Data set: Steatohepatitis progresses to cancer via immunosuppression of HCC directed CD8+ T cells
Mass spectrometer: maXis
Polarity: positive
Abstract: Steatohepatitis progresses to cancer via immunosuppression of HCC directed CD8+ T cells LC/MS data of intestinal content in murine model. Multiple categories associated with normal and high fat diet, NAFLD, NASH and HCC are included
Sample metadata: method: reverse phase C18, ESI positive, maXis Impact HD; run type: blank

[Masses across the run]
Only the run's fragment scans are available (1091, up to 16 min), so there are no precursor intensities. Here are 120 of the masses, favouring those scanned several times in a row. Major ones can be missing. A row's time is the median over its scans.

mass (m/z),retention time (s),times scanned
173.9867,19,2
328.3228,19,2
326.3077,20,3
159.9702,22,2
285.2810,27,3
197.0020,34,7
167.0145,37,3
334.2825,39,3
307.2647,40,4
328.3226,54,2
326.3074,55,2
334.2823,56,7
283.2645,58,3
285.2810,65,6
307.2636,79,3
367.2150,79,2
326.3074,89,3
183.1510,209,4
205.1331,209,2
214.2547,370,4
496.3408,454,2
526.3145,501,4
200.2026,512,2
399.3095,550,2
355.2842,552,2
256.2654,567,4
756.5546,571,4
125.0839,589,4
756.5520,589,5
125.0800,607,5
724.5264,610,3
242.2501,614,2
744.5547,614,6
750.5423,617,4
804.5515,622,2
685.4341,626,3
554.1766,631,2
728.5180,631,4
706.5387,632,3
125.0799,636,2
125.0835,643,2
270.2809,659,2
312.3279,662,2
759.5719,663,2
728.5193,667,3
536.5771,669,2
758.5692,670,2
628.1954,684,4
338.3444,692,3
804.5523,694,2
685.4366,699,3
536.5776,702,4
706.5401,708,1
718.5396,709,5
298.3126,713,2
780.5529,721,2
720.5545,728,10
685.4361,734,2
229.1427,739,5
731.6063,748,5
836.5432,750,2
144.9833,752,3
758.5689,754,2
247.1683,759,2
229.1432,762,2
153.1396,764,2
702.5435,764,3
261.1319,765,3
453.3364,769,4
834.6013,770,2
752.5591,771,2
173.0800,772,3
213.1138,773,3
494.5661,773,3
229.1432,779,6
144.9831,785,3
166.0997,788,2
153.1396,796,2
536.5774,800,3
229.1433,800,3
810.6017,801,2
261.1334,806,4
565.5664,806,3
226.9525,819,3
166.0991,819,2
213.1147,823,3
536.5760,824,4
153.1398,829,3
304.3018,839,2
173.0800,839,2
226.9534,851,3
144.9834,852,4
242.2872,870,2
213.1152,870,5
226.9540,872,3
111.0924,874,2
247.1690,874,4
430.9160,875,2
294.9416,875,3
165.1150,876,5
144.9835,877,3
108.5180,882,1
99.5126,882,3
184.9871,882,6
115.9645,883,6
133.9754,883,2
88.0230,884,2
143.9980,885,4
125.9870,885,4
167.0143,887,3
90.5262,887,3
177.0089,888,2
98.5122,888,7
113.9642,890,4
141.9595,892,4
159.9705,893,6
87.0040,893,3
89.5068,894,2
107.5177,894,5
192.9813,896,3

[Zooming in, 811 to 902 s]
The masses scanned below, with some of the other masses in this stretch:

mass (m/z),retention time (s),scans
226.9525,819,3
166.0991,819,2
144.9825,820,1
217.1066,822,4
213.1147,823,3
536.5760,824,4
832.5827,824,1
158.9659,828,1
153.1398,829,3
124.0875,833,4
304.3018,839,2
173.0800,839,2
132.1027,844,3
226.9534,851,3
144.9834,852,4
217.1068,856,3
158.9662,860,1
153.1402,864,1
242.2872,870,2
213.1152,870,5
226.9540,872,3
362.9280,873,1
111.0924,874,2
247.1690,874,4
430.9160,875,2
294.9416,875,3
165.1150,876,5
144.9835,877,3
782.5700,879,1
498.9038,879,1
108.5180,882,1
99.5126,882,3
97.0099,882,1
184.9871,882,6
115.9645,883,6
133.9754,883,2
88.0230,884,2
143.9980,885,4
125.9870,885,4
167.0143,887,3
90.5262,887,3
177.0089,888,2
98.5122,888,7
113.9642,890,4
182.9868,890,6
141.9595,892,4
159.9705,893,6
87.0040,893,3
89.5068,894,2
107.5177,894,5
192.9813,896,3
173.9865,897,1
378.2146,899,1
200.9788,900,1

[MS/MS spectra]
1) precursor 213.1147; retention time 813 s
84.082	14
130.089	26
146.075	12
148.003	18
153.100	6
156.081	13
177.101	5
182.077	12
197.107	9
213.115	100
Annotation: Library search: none. No formula scored well. Fragments with one fitting formula: 156.081 C11H10N+, 84.082 C5H10N+. Possible markers: 84.082 (lysine or pipecolate immonium).

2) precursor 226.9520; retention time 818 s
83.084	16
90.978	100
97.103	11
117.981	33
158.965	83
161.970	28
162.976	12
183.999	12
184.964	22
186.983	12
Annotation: Reads as salt cluster ion. Confidence 0.80.

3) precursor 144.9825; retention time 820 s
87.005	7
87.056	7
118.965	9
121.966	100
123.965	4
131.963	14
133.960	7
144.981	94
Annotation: Ion formula probably C5H2N2NaS+. This scan alone may not settle the call. Some main peaks are unassigned, so the spectrum may be mixed.

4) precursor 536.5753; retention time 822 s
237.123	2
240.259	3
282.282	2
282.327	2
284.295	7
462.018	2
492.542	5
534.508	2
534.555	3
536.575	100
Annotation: Ion formula probably C36H74NO+. This scan alone may not settle the call.

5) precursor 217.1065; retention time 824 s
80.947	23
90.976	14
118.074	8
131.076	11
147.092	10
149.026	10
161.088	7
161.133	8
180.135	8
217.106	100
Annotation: Reads as inorganic or metal-containing ion. This scan alone may not settle the call. Confidence 0.78.

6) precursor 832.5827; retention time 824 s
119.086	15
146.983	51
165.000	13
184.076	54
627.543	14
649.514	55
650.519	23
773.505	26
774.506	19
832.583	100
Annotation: C48H83NO8P+; most likely C48H82NO8P as [M+H]+. No structure assigned. Confidence 0.75. Class: Glycerophospholipids.
Annotated peaks: m/z 119.086 C9H11+; m/z 146.983 C4H4O4P+; m/z 184.076 C12H10NO+; m/z 773.505 C45H74O8P+ (loss of C3H9N); m/z 774.506 C44H73NO8P+ (loss of C4H10); m/z 832.583 C48H83NO8P+ precursor

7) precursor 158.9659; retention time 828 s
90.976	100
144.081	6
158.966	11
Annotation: Reads as salt cluster ion. This scan alone may not settle the call. Confidence 0.94.

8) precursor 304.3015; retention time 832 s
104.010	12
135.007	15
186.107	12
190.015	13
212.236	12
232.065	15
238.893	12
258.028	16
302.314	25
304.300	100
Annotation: Ion formula probably C21H38N+. This scan alone may not settle the call.

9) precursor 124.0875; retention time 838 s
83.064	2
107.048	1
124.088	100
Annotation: The ion is C6H10N3+. This scan alone may not settle the call.

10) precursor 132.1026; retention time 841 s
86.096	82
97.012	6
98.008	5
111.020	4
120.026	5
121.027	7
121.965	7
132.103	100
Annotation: [M+H]+ of C6H13NO2; a weak lead is Leucine, CC(C)CC(N)C(=O)O or something close to it. Confidence 0.64. Class: Carboxylic acids and derivatives. This scan alone may not settle the call.
Annotated peaks: m/z 86.096 C5H12N+ (loss of CH2O2); m/z 132.103 C6H14NO2+ precursor

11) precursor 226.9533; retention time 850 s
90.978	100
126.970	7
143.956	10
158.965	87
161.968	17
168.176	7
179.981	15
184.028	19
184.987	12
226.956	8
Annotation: Reads as salt cluster ion. Confidence 0.80.

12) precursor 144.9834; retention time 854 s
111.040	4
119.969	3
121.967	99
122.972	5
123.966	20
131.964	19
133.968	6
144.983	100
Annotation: The ion is C5H2N2NaS+. This scan alone may not settle the call. Some main peaks are unassigned, so the spectrum may be mixed.

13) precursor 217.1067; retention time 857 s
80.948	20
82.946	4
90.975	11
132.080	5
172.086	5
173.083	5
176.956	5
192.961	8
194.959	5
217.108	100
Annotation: Reads as inorganic or metal-containing ion. This scan alone may not settle the call. Confidence 0.73.

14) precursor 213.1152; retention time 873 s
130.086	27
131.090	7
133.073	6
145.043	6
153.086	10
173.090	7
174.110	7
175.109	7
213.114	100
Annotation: Ion formula probably C12H13N4+. This scan alone may not settle the call.

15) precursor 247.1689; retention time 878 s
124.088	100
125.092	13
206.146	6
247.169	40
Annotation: Ion formula probably C16H23O2+. Confidence 0.54.

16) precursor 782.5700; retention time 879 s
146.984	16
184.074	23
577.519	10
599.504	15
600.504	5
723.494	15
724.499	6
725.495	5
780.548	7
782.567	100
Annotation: Ion formula probably C42H82NNaO8P+. Confidence 0.70. Class: Glycerophospholipids.
Annotated peaks: m/z 146.984 C4H4O4P+; m/z 600.504 C33H72NNaO4P+; m/z 723.494 C39H73NaO8P+ (loss of C3H9N); m/z 782.567 C42H82NNaO8P+ precursor

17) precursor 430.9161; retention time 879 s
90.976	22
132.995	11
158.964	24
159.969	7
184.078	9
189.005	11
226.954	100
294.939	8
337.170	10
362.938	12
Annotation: Reads as salt cluster ion. This scan alone may not settle the call. Confidence 0.72.

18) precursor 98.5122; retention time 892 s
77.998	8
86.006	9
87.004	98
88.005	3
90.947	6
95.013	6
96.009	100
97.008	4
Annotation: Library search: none. No formula scored well.

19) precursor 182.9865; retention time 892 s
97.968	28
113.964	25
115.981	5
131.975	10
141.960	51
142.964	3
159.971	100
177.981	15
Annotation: Reads as inorganic or metal-containing ion. Confidence 0.80.

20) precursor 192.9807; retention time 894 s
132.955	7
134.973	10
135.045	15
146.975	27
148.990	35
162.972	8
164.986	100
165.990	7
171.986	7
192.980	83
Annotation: Ion formula probably C5H5O6S+. This scan alone may not settle the call. Confidence 0.81.
Annotated peaks: m/z 146.975 C4H3O4S+ (loss of CH2O2); m/z 148.990 C4H5O4S+ (loss of CO2); m/z 164.986 C4H5O5S+ (loss of CO); m/z 192.980 C5H5O6S+ precursor

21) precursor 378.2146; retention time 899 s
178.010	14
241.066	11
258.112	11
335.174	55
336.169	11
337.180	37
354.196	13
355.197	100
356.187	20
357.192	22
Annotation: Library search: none. No formula scored well. Mass differences fit C3H6 to 336.169.

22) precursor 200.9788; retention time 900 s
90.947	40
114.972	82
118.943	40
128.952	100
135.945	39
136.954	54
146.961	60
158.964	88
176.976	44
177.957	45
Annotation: Reads as inorganic or metal-containing ion. This scan alone may not settle the call. Confidence 0.78.

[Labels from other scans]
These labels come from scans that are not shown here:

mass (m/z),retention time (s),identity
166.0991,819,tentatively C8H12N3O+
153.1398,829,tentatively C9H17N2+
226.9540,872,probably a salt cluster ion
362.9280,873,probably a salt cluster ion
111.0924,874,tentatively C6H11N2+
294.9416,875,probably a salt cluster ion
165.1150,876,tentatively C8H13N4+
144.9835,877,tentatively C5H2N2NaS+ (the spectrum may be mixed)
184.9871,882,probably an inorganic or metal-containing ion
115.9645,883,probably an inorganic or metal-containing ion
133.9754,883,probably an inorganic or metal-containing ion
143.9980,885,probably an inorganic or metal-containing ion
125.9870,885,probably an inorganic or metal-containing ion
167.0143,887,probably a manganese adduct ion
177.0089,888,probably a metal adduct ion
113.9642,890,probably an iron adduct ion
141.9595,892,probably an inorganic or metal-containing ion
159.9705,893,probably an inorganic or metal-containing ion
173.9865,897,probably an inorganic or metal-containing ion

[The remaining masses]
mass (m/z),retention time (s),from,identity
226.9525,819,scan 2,probably a salt cluster ion
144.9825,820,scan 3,tentatively C5H2N2NaS+ (the spectrum may be mixed)
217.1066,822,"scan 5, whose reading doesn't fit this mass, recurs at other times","unassigned (perhaps background, or a peak's tail)"
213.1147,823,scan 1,unassigned
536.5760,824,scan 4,tentatively C36H74NO+
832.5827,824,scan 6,probably C48H82NO8P [M+H]+
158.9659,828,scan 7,probably a salt cluster ion
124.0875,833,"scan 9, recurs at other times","probably C6H10N3+ (perhaps background, or a peak's tail)"
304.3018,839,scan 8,tentatively C21H38N+
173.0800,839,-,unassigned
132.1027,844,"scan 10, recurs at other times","tentatively Leucine or an isomer, C6H13NO2 [M+H]+ (perhaps background, or a peak's tail)"
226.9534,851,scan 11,probably a salt cluster ion
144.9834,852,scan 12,probably C5H2N2NaS+ (the spectrum may be mixed)
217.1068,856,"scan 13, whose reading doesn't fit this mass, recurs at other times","unassigned (perhaps background, or a peak's tail)"
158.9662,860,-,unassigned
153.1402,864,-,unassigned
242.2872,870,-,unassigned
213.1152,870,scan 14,tentatively C12H13N4+
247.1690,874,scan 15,tentatively C16H23O2+
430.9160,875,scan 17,probably a salt cluster ion
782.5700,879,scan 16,tentatively C42H82NNaO8P+
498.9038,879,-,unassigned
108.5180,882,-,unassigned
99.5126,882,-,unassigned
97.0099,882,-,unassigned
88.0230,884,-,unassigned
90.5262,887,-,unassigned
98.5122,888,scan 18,unassigned
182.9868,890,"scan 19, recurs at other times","probably an inorganic or metal-containing ion (perhaps background, or a peak's tail)"
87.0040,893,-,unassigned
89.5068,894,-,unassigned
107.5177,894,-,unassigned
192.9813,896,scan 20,tentatively C5H5O6S+
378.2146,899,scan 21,unassigned
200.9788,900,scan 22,probably an inorganic or metal-containing ion